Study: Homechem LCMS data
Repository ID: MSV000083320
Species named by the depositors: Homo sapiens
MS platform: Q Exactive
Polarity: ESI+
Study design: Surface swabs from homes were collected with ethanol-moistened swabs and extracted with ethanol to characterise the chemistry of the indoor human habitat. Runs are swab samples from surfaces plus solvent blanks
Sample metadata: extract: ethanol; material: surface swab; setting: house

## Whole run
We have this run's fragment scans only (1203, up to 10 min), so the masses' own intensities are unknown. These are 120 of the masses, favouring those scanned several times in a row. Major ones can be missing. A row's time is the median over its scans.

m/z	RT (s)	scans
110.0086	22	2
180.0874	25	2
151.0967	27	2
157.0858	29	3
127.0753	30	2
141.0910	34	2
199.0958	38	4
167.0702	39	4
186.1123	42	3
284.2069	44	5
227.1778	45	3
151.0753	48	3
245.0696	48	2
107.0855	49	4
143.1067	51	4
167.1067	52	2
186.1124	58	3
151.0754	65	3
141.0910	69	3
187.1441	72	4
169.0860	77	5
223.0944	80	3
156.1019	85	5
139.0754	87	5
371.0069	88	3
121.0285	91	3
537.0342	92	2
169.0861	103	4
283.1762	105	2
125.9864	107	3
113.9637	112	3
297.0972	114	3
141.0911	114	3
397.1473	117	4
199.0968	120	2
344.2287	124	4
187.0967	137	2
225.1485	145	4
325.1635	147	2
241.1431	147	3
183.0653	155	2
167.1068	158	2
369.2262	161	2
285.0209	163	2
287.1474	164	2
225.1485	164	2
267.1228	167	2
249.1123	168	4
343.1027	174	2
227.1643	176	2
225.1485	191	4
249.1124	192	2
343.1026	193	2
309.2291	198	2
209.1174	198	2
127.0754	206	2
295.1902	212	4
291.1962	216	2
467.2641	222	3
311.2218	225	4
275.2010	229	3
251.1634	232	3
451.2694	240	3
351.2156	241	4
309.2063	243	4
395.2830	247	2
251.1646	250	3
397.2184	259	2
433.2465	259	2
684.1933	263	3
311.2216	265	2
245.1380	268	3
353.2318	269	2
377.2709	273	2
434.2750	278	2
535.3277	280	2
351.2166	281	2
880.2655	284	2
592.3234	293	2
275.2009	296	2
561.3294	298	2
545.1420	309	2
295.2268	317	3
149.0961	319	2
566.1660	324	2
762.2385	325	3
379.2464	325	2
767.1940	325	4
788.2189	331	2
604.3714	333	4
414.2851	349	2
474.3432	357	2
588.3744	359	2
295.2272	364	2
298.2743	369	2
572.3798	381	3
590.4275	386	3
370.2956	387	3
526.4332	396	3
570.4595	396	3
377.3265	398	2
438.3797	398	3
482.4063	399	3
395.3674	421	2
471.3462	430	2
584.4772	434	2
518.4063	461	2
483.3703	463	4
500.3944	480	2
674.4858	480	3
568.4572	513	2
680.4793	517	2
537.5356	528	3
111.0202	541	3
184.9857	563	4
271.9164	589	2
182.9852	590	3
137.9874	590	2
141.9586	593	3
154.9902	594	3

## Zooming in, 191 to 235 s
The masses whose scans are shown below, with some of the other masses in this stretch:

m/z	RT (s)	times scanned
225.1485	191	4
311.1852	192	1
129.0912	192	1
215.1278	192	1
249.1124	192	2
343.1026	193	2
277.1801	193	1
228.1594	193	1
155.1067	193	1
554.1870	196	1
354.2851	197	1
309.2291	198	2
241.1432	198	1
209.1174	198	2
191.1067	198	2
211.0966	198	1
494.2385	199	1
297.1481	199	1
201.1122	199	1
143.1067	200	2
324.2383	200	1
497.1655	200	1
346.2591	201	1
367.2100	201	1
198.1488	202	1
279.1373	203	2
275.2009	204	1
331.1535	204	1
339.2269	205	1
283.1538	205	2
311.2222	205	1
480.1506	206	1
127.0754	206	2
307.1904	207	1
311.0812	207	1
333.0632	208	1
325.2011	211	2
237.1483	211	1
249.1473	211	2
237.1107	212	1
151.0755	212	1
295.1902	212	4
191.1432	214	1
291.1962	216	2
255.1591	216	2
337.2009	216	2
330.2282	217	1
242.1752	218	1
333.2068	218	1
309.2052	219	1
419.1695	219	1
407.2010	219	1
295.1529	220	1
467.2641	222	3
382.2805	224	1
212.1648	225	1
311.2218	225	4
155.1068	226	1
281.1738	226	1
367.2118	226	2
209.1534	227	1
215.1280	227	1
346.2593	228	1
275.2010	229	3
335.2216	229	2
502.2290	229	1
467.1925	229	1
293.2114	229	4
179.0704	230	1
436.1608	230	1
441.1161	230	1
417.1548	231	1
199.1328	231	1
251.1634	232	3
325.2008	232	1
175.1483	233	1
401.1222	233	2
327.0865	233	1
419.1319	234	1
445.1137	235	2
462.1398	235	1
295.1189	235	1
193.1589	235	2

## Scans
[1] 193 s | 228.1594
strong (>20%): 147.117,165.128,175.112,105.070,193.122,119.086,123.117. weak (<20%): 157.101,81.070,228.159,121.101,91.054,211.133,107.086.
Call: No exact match. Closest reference: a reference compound, NC(CCCCCC(=O)O)CCCCC(=O)O ([M+H]+ 246.1700), shifted by -18.0106 (-H2O). That gives C12H22NO3+. The link is tentative.
Peak formulas, by exact mass:
- 81.070 C6H9+
- 91.054 C7H7+
- 105.070 C8H9+
- 107.086 C8H11+
- 119.086 C9H11+
- 121.101 C9H13+
- 123.117 C9H15+
- 147.117 C11H15+
- 157.101 C12H13+
- 165.128 C11H17O+
- 175.112 C12H15O+
- 193.122 C12H17O2+
- 211.133 C12H19O3+
- 228.159 C12H22NO3+ (precursor)

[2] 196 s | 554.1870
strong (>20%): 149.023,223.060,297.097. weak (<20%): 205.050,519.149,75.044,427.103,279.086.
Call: Likely formula C25H28O13 ([M+NH4]+, ion C25H32NO13+). (p = 0.99). Likely class: Carboxylic acids and derivatives.
Peak formulas, by exact mass:
- 75.044 C3H7O2+
- 149.023 C8H5O3+
- 205.050 C11H9O4+
- 223.060 C11H11O5+
- 297.097 C14H17O7+
- 519.149 C25H27O12+

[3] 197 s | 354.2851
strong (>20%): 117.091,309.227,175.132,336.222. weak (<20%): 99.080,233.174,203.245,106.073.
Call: Likely formula C17H36O6 ([M+NH4]+, ion C17H40NO6+). (p = 0.96). Likely class: Organooxygen compounds.
Peak formulas, by exact mass:
- 99.080 C6H11O+
- 117.091 C6H13O2+
- 175.132 C9H19O3+
- 309.227 C15H33O6+
Chance of each structure for C17H36O6 [M+NH4]+:
- CCOCC(C)OCC(C)OCC(C)OCC(C)OCC(C)O: 43%
- CCOC(C)COC(C)COC(C)COC(C)COC(C)CO: 11%
- CCOCCCOCCCOCCCOCCCOCCCO (in silico): 3%
- not listed: 43%

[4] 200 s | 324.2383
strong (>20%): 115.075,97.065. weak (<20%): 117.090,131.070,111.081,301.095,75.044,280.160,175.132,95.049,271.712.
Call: Likely formula C15H30O6 ([M+NH4]+, ion C15H34NO6+). (p = 0.95).
Peak formulas, by exact mass:
- 97.065 C6H9O+
- 111.081 C7H11O+
- 115.075 C6H11O2+
- 117.090 C6H13O2+
- 131.070 C6H11O3+

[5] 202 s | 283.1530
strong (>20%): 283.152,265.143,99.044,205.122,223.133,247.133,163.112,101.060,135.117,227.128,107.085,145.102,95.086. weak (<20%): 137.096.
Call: Losses from the precursor: H2O to 265.143, 2 H2O to 247.133, C2H4O2 to 223.133, C6H10O4 to 137.096. Low-mass fragments fit 163.112 C11H15O+, 145.102 C11H13+, 137.096 C9H13O+, 135.117 C10H15+, 107.085 C8H11+, 101.060 C5H9O2+, 99.044 C5H7O2+, 95.086 C7H11+. No formula scored well. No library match. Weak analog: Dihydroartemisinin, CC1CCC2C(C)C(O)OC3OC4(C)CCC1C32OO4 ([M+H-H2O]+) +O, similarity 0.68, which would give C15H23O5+.

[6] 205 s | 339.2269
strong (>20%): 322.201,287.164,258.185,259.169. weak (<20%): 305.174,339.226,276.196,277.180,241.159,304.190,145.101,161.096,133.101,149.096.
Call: Tentative composition C18H31N2O4+. (p = 0.59).
Peak formulas, by exact mass:
- 133.101 C10H13+
- 145.101 C11H13+
- 149.096 C10H13O+
- 161.096 C11H13O+
- 241.159 C17H21O+
- 258.185 C17H24NO+
- 259.169 C17H23O2+
- 276.196 C17H26NO2+
- 277.180 C17H25O3+
- 304.190 C18H26NO3+
- 322.201 C18H28NO4+
- 339.226 C18H31N2O4+ (precursor)

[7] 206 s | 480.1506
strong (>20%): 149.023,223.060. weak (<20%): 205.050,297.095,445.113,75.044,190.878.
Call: Likely formula C22H22O11 ([M+NH4]+, ion C22H26NO11+). (p = 0.96).
Peak formulas, by exact mass:
- 149.023 C8H5O3+
- 205.050 C11H9O4+
- 223.060 C11H11O5+
- 445.113 C22H21O10+
Chance of each structure for C22H22O11 [M+NH4]+:
- O=C(O)c1ccccc1C(=O)OCC(O)COC(=O)c1ccccc1C(=O)OCC(O)CO: 24%
- not listed: 76%

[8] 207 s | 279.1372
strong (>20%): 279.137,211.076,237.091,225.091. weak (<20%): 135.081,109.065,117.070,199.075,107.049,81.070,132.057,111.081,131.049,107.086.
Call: Tentative composition C19H19O2+. (p = 0.56).
Peak formulas, by exact mass:
- 81.070 C6H9+
- 107.049 C7H7O+
- 107.086 C8H11+
- 109.065 C7H9O+
- 111.081 C7H11O+
- 117.070 C9H9+
- 131.049 C9H7O+
- 132.057 C9H8O+•
- 135.081 C9H11O+
- 199.075 C13H11O2+
- 211.076 C14H11O2+
- 225.091 C15H13O2+
- 237.091 C16H13O2+
- 279.137 C19H19O2+ (precursor)
Chance of each structure:
- Oc1ccc2cc1Oc1ccc(cc1)CCC(O)CCC=C2 as [M+H-H2O]+ (in silico): 5%
- Oc1ccc2cc1Oc1ccc(cc1)CCC=CC=CC2 as [M+H]+: 4%
- Oc1ccc2cc1Oc1ccc(cc1)CCC=CC(O)CC2 as [M+H-H2O]+: 3%
- not listed: 88%

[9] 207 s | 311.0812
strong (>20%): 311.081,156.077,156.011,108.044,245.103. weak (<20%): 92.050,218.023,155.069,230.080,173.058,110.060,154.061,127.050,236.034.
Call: [M+H]+ of Sulfadimethoxine (C12H14N4O4S); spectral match. COc1cc(NS(=O)(=O)c2ccc(N)cc2)nc(OC)n1. (Benzenoids / Benzene and substituted derivatives).
Peak formulas, by exact mass:
- 92.050 C6H6N+
- 108.044 C6H6NO+
- 110.060 C6H8NO+
- 127.050 C5H7N2O2+
- 154.061 C6H8N3O2+
- 156.011 C6H6NO2S+
- 156.077 C6H10N3O2+
- 218.023 C6H8N3O4S+
- 245.103 C12H13N4O2+
- 311.081 C12H15N4O4S+ (precursor)

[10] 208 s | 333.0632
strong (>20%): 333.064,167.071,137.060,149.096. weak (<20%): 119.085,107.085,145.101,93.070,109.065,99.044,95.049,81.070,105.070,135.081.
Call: Appears at about the same time as scan 9, and the two masses fit one molecule, C12H14N4O4S, as [M+H]+ there and [M+Na]+ here. [M+Na]+ of C12H14N4O4S; best candidate, uncertain: Sulfadimethoxine, COc1cc(NS(=O)(=O)c2ccc(N)cc2)nc(OC)n1. (p = 0.65). Likely class: Benzene and substituted derivatives. Another ion of the same compound would help confirm this.
Peak formulas, by exact mass:
- 81.070 C6H9+
- 93.070 C7H9+
- 95.049 C6H7O+
- 99.044 C5H7O2+
- 105.070 C8H9+
- 107.085 C8H11+
- 109.065 C7H9O+
- 119.085 C9H11+
- 135.081 C9H11O+
- 137.060 C8H9O2+
- 149.096 C10H13O+
- 167.071 C9H11O3+
- 333.064 C12H14N4NaO4S+ (precursor)

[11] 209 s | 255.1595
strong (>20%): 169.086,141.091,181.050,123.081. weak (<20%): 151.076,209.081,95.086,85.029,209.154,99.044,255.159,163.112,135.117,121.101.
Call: Likely formula C14H22O4 ([M+H]+, ion C14H23O4+). (p = 0.75).
Peak formulas, by exact mass:
- 85.029 C4H5O2+
- 95.086 C7H11+
- 99.044 C5H7O2+
- 121.101 C9H13+
- 123.081 C8H11O+
- 135.117 C10H15+
- 141.091 C8H13O2+
- 151.076 C9H11O2+
- 163.112 C11H15O+
- 169.086 C9H13O3+
- 209.154 C13H21O2+
- 255.159 C14H23O4+ (precursor)

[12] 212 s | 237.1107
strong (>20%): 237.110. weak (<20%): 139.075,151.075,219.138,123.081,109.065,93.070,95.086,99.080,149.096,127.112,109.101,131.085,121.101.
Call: Tentative composition C11H18NaO4+. Another ion of the same compound would help confirm this. (p = 0.64).
Peak formulas, by exact mass:
- 93.070 C7H9+
- 95.086 C7H11+
- 99.080 C6H11O+
- 109.065 C7H9O+
- 109.101 C8H13+
- 121.101 C9H13+
- 123.081 C8H11O+
- 127.112 C8H15O+
- 131.085 C10H11+
- 139.075 C8H11O2+
- 149.096 C10H13O+
- 151.075 C9H11O2+
- 237.110 C11H18NaO4+ (precursor)

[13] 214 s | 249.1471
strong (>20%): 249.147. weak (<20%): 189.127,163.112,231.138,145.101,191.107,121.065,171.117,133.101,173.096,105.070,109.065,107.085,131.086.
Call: Tentative composition C13H22NaO3+. Another ion of the same compound would help confirm this. (p = 0.79).
Peak formulas, by exact mass:
- 105.070 C8H9+
- 107.085 C8H11+
- 109.065 C7H9O+
- 121.065 C8H9O+
- 131.086 C10H11+
- 133.101 C10H13+
- 145.101 C11H13+
- 163.112 C11H15O+
- 171.117 C13H15+
- 189.127 C13H17O+
- 249.147 C13H22NaO3+ (precursor)

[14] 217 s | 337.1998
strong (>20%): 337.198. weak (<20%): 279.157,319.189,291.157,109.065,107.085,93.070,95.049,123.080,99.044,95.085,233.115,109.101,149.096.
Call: Losses from the precursor: H2O to 319.189, C2H6O to 291.157. Low-mass fragments fit 149.096 C10H13O+, 123.080 C8H11O+, 109.101 C8H13+, 109.065 C7H9O+, 107.085 C8H11+, 99.044 C5H7O2+, 95.085 C7H11+, 95.049 C6H7O+, 93.070 C7H9+. Formula candidates: C17H30NaO5+ 0.23. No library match.

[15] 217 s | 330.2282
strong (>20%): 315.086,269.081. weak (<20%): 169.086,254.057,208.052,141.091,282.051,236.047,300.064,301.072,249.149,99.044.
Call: Ion formula C17H32NO5+; adduct and structure open. A better scan would help confirm this. Some main peaks are unassigned, so the spectrum may be mixed.

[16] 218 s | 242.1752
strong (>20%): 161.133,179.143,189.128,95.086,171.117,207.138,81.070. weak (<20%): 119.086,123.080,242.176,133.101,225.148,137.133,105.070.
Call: Ion formula C13H24NO3+; adduct and structure open. (p = 0.99).
Peak formulas, by exact mass:
- 81.070 C6H9+
- 95.086 C7H11+
- 105.070 C8H9+
- 119.086 C9H11+
- 123.080 C8H11O+
- 133.101 C10H13+
- 137.133 C10H17+
- 161.133 C12H17+
- 171.117 C13H15+
- 179.143 C12H19O+
- 189.128 C13H17O+
- 207.138 C13H19O2+
- 225.148 C13H21O3+
- 242.176 C13H24NO3+ (precursor)

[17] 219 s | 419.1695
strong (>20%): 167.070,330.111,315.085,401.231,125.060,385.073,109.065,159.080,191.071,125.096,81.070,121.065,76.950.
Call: Tentatively syringaresinol, COc1cc(C2OCC3C(c4cc(OC)c(O)c(OC)c4)OCC23)cc(OC)c1O or a related isomer (C22H26O8, [M+H]+). (p = 0.60). Likely class: Furanoid lignans.
Peak formulas, by exact mass:
- 81.070 C6H9+
- 109.065 C7H9O+
- 121.065 C8H9O+
- 125.060 C7H9O2+
- 125.096 C8H13O+
- 167.070 C9H11O3+
- 191.071 C11H11O3+
- 330.111 C18H18O6+•
Chance of each structure for C22H26O8 [M+H]+:
- syringaresinol, COc1cc(C2OCC3C(c4cc(OC)c(O)c(OC)c4)OCC23)cc(OC)c1O: 39%
- not listed: 61%

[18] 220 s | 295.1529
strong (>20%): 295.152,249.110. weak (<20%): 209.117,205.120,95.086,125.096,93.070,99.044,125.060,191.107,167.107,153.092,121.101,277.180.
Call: Tentative composition C14H24NaO5+. Another ion of the same compound would help confirm this. (p = 0.88).
Peak formulas, by exact mass:
- 93.070 C7H9+
- 95.086 C7H11+
- 99.044 C5H7O2+
- 121.101 C9H13+
- 125.060 C7H9O2+
- 125.096 C8H13O+
- 153.092 C9H13O2+
- 167.107 C10H15O2+
- 191.107 C12H15O2+
- 205.120 C11H18NaO2+
- 209.117 C12H17O3+
- 249.110 C12H18NaO4+
- 295.152 C14H24NaO5+ (precursor)

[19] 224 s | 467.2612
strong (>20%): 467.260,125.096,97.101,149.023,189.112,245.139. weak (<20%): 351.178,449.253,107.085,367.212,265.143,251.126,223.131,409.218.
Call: Likely formula C23H40O8 ([M+Na]+, ion C23H40NaO8+). A better scan would help confirm this. (p = 0.91).
Peak formulas, by exact mass:
- 97.101 C7H13+
- 107.085 C8H11+
- 125.096 C8H13O+
- 149.023 C8H5O3+
- 189.112 C9H17O4+
- 223.131 C11H20NaO3+
- 245.139 C12H21O5+
- 251.126 C12H20NaO4+
- 265.143 C15H21O4+
- 351.178 C17H28NaO6+
- 367.212 C20H31O6+
- 449.253 C23H38NaO7+
- 467.260 C23H40NaO8+ (precursor)

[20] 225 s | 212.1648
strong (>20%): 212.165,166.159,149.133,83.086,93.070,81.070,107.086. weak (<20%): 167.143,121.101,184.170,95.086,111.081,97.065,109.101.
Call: Ion formula C12H22NO2+; adduct and structure open. (p = 1.00).
Peak formulas, by exact mass:
- 81.070 C6H9+
- 83.086 C6H11+
- 93.070 C7H9+
- 95.086 C7H11+
- 97.065 C6H9O+
- 107.086 C8H11+
- 109.101 C8H13+
- 111.081 C7H11O+
- 121.101 C9H13+
- 149.133 C11H17+
- 166.159 C11H20N+
- 167.143 C11H19O+
- 184.170 C11H22NO+
- 212.165 C12H22NO2+ (precursor)

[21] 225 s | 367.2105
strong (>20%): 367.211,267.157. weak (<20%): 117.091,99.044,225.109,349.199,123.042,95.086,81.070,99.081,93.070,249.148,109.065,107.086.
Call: Tentative composition C20H31O6+. A better scan would help confirm this. (p = 0.84).
Peak formulas, by exact mass:
- 81.070 C6H9+
- 93.070 C7H9+
- 95.086 C7H11+
- 99.044 C5H7O2+
- 99.081 C6H11O+
- 107.086 C8H11+
- 109.065 C7H9O+
- 117.091 C6H13O2+
- 249.148 C15H21O3+
- 367.211 C20H31O6+ (precursor)

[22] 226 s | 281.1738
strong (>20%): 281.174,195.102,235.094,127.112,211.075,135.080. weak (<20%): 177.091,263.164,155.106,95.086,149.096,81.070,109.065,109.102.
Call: Ion formula C16H25O4+; adduct and structure open. (p = 1.00).
Peak formulas, by exact mass:
- 81.070 C6H9+
- 95.086 C7H11+
- 109.065 C7H9O+
- 109.102 C8H13+
- 127.112 C8H15O+
- 135.080 C9H11O+
- 149.096 C10H13O+
- 155.106 C9H15O2+
- 177.091 C11H13O2+
- 195.102 C11H15O3+
- 263.164 C16H23O3+
- 281.174 C16H25O4+ (precursor)

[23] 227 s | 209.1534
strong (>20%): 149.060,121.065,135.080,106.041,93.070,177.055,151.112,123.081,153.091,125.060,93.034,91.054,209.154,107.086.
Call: Likely formula C13H20O2 ([M+H]+, ion C13H21O2+). (p = 0.82).
Peak formulas, by exact mass:
- 91.054 C7H7+
- 93.034 C6H5O+
- 93.070 C7H9+
- 106.041 C7H6O+•
- 107.086 C8H11+
- 121.065 C8H9O+
- 123.081 C8H11O+
- 125.060 C7H9O2+
- 135.080 C9H11O+
- 151.112 C10H15O+
- 153.091 C9H13O2+
- 209.154 C13H21O2+ (precursor)
Chance of each structure for C13H20O2 [M+H]+:
- CC(=O)C=CC12OC1(C)CCCC2(C)C: 10%
- hydroxy-beta-ionone, CC(=O)C=CC1=C(C)CC(O)CC1(C)C: 6%
- not listed: 84%

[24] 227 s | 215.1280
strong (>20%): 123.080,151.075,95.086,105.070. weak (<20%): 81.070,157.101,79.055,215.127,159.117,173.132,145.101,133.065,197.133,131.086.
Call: Ion formula C11H19O4+; adduct and structure open. (p = 1.00).
Peak formulas, by exact mass:
- 79.055 C6H7+
- 81.070 C6H9+
- 95.086 C7H11+
- 105.070 C8H9+
- 123.080 C8H11O+
- 131.086 C10H11+
- 133.065 C9H9O+
- 151.075 C9H11O2+
- 215.127 C11H19O4+ (precursor)

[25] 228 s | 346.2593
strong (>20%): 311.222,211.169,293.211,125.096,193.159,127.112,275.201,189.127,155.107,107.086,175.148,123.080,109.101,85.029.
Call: Likely formula C18H32O5 ([M+NH4]+, ion C18H36NO5+). (p = 0.90).
Peak formulas, by exact mass:
- 85.029 C4H5O2+
- 107.086 C8H11+
- 109.101 C8H13+
- 123.080 C8H11O+
- 125.096 C8H13O+
- 127.112 C8H15O+
- 155.107 C9H15O2+
- 175.148 C13H19+
- 189.127 C13H17O+
- 211.169 C13H23O2+
- 275.201 C18H27O2+
- 293.211 C18H29O3+
- 311.222 C18H31O4+

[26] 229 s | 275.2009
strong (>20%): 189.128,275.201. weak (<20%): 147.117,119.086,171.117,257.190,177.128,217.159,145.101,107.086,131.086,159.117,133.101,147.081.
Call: Ion formula C18H27O2+; adduct and structure open. (p = 1.00).
Peak formulas, by exact mass:
- 107.086 C8H11+
- 119.086 C9H11+
- 131.086 C10H11+
- 133.101 C10H13+
- 145.101 C11H13+
- 147.081 C10H11O+
- 147.117 C11H15+
- 159.117 C12H15+
- 171.117 C13H15+
- 177.128 C12H17O+
- 189.128 C13H17O+
- 217.159 C15H21O+
- 257.190 C18H25O+
- 275.201 C18H27O2+ (precursor)

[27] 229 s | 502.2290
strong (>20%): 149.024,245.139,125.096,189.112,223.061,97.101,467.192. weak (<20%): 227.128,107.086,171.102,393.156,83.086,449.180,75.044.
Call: Likely formula C23H32O11 ([M+NH4]+, ion C23H36NO11+). (p = 0.99).
Peak formulas, by exact mass:
- 75.044 C3H7O2+
- 83.086 C6H11+
- 97.101 C7H13+
- 107.086 C8H11+
- 125.096 C8H13O+
- 149.024 C8H5O3+
- 171.102 C9H15O3+
- 189.112 C9H17O4+
- 223.061 C11H11O5+
- 227.128 C12H19O4+
- 245.139 C12H21O5+
- 393.156 C20H25O8+
- 449.180 C23H29O9+
- 467.192 C23H31O10+

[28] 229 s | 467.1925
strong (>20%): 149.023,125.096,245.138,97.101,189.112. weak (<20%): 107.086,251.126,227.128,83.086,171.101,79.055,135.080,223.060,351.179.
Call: Comes out with scan 27, and the two masses fit one molecule, C23H32O11, as [M+NH4]+ there and [M+H-H2O]+ here. From this scan alone: Formula candidates: C23H31O10+ 0.55; C24H27N4O6+ 0.40. Under C23H31O10+: fragment formulas: 245.138 C12H21O5+, 227.128 C12H19O4+, 223.060 C11H11O5+, 189.112 C9H17O4+, 171.101 C9H15O3+, 149.023 C8H5O3+, 135.080 C9H11O+, 125.096 C8H13O+, 107.086 C8H11+, 97.101 C7H13+, 83.086 C6H11+, 79.055 C6H7+. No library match.

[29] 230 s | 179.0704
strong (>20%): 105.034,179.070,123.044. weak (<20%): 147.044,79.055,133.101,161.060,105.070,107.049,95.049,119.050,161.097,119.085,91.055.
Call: Ion formula C10H11O3+; adduct and structure open. (p = 1.00).
Peak formulas, by exact mass:
- 79.055 C6H7+
- 91.055 C7H7+
- 95.049 C6H7O+
- 105.034 C7H5O+
- 105.070 C8H9+
- 107.049 C7H7O+
- 119.050 C8H7O+
- 123.044 C7H7O2+
- 147.044 C9H7O2+
- 161.060 C10H9O2+
- 179.070 C10H11O3+ (precursor)

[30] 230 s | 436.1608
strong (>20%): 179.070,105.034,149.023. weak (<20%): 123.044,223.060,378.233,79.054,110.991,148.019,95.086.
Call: Likely formula C21H22O9 ([M+NH4]+, ion C21H26NO9+). (p = 0.90).
Peak formulas, by exact mass:
- 105.034 C7H5O+
- 123.044 C7H7O2+
- 149.023 C8H5O3+
- 179.070 C10H11O3+
- 223.060 C11H11O5+

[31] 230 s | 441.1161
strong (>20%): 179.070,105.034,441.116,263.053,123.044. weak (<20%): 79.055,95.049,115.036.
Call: Comes out with scan 30, and the two masses fit one molecule, C21H22O9, as [M+NH4]+ there and [M+Na]+ here. That would make the ion C21H22NaO9+.
Peak formulas, by exact mass:
- 79.055 C6H7+
- 105.034 C7H5O+
- 123.044 C7H7O2+
- 179.070 C10H11O3+
- 263.053 C11H12NaO6+
- 441.116 C21H22NaO9+ (precursor)

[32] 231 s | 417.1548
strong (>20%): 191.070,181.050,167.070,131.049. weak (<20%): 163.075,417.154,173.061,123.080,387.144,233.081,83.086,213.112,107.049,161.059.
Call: Ion formula C22H25O8+; adduct and structure open. (p = 0.97). Likely class: Furanoid lignans.
Peak formulas, by exact mass:
- 83.086 C6H11+
- 107.049 C7H7O+
- 123.080 C8H11O+
- 131.049 C9H7O+
- 161.059 C10H9O2+
- 163.075 C10H11O2+
- 167.070 C9H11O3+
- 173.061 C11H9O2+
- 181.050 C9H9O4+
- 191.070 C11H11O3+
- 213.112 C11H17O4+
- 233.081 C13H13O4+
- 387.144 C21H23O7+
- 417.154 C22H25O8+ (precursor)

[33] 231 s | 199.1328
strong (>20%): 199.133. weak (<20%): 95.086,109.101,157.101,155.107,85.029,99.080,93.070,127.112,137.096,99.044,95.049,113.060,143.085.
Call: Ion formula C11H19O3+; adduct and structure open. (p = 0.99).
Peak formulas, by exact mass:
- 85.029 C4H5O2+
- 93.070 C7H9+
- 95.049 C6H7O+
- 95.086 C7H11+
- 99.044 C5H7O2+
- 99.080 C6H11O+
- 109.101 C8H13+
- 113.060 C6H9O2+
- 127.112 C8H15O+
- 137.096 C9H13O+
- 155.107 C9H15O2+
- 199.133 C11H19O3+ (precursor)

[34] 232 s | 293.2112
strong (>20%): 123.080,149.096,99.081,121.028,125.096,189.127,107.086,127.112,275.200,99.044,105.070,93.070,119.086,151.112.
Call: Ion formula C18H29O3+; adduct and structure open. (p = 1.00). Likely class: Fatty Acyls.
Peak formulas, by exact mass:
- 93.070 C7H9+
- 99.044 C5H7O2+
- 99.081 C6H11O+
- 105.070 C8H9+
- 107.086 C8H11+
- 119.086 C9H11+
- 121.028 C7H5O2+
- 123.080 C8H11O+
- 125.096 C8H13O+
- 127.112 C8H15O+
- 149.096 C10H13O+
- 151.112 C10H15O+
- 189.127 C13H17O+
- 275.200 C18H27O2+

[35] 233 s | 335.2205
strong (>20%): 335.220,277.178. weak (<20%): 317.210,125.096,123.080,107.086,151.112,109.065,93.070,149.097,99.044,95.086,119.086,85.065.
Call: Tentative composition C20H31O4+. A better scan would help confirm this.

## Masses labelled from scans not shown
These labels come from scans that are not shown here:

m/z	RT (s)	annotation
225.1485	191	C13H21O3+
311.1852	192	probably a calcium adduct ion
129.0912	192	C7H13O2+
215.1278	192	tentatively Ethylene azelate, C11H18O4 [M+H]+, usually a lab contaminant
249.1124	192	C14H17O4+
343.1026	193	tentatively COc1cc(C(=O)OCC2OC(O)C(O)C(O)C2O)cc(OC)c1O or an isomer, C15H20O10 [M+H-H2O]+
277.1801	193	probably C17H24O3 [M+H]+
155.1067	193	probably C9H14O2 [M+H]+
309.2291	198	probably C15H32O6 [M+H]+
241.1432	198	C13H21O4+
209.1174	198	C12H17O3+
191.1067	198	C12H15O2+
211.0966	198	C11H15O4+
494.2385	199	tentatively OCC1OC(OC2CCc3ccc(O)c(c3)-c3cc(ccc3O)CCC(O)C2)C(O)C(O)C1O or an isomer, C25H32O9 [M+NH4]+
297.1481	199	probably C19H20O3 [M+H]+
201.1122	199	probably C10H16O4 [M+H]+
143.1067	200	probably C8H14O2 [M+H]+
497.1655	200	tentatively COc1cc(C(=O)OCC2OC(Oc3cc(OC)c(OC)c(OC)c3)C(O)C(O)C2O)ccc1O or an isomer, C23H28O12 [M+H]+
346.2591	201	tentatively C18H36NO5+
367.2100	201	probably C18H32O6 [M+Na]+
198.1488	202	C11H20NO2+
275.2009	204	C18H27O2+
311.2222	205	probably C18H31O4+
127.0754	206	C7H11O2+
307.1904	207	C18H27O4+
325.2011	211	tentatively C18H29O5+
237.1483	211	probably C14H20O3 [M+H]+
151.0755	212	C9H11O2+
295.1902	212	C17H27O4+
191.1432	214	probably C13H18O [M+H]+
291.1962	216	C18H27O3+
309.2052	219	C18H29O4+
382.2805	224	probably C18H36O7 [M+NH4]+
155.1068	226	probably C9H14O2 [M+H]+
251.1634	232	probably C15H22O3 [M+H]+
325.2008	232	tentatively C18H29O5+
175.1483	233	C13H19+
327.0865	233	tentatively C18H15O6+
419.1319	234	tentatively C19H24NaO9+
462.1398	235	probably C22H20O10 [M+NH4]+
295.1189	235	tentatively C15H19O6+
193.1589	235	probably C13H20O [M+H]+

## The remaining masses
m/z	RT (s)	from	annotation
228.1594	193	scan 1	C12H22NO3+
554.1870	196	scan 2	probably C25H28O13 [M+NH4]+
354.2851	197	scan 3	probably C17H36O6 [M+NH4]+
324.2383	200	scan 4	probably C15H30O6 [M+NH4]+
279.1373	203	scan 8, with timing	probably [M+H-H2O]+ of the molecule that gives 297.1481 (C19H20O3)
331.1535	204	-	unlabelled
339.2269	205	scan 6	tentatively C18H31N2O4+
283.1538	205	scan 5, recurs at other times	unlabelled (perhaps background, or a peak's tail)
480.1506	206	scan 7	probably C22H22O11 [M+NH4]+
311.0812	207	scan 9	putatively Sulfadimethoxine, C12H14N4O4S [M+H]+, often an added standard
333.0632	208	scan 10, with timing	probably [M+Na]+ of the molecule that gives 311.0812 (putatively Sulfadimethoxine), often an added standard
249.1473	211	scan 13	tentatively C13H22NaO3+
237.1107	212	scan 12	tentatively C11H18NaO4+
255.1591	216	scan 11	probably C14H22O4 [M+H]+
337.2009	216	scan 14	unlabelled
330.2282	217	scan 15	probably C17H32NO5+ (the spectrum may be mixed)
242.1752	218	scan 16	C13H24NO3+
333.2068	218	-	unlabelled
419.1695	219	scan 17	tentatively syringaresinol or an isomer, C22H26O8 [M+H]+
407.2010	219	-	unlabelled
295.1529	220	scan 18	tentatively C14H24NaO5+
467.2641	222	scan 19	probably C23H40O8 [M+Na]+
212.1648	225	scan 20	C12H22NO2+
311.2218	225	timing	probably [M+H-H2O]+ of the molecule that gives 346.2593 (C18H32O5)
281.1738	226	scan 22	C16H25O4+
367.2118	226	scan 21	tentatively C20H31O6+
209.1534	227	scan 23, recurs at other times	probably C13H20O2 [M+H]+ (perhaps background, or a peak's tail)
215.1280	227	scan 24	C11H19O4+
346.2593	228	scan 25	probably C18H32O5 [M+NH4]+
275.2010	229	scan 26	C18H27O2+
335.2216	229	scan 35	tentatively C20H31O4+
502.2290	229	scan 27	probably C23H32O11 [M+NH4]+
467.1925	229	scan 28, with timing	probably [M+H-H2O]+ of the molecule that gives 502.2290 (C23H32O11)
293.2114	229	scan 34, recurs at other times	C18H29O3+ (perhaps background, or a peak's tail)
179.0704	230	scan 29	C10H11O3+
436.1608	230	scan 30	probably C21H22O9 [M+NH4]+
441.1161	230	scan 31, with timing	probably [M+Na]+ of the molecule that gives 436.1608 (C21H22O9)
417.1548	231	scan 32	C22H25O8+
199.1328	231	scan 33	C11H19O3+
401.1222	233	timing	probably [M+H-H2O]+ of the molecule that gives 436.1608 (C21H22O9)
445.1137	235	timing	probably [M+H]+ of the molecule that gives 462.1398 (C22H20O10)

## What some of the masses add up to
- At 199 s, 2 masses probably come from one molecule, C19H20O3: 297.1481 [M+H]+ and 279.1373 [M+H-H2O]+.
- At 207 s, 2 masses probably come from one molecule, putatively Sulfadimethoxine (C12H14N4O4S), often an added standard: 311.0812 [M+H]+ and 333.0632 [M+Na]+.
- At 228 s, 2 masses probably come from one molecule, C18H32O5: 346.2593 [M+NH4]+ and 311.2218 [M+H-H2O]+.
- At 229 s, 2 masses probably come from one molecule, C23H32O11: 502.2290 [M+NH4]+ and 467.1925 [M+H-H2O]+.
- At 230 s, 3 masses probably come from one molecule, C21H22O9: 436.1608 [M+NH4]+, 441.1161 [M+Na]+ and 401.1222 [M+H-H2O]+.
- At 235 s, 2 masses probably come from one molecule, C22H20O10: 462.1398 [M+NH4]+ and 445.1137 [M+H]+.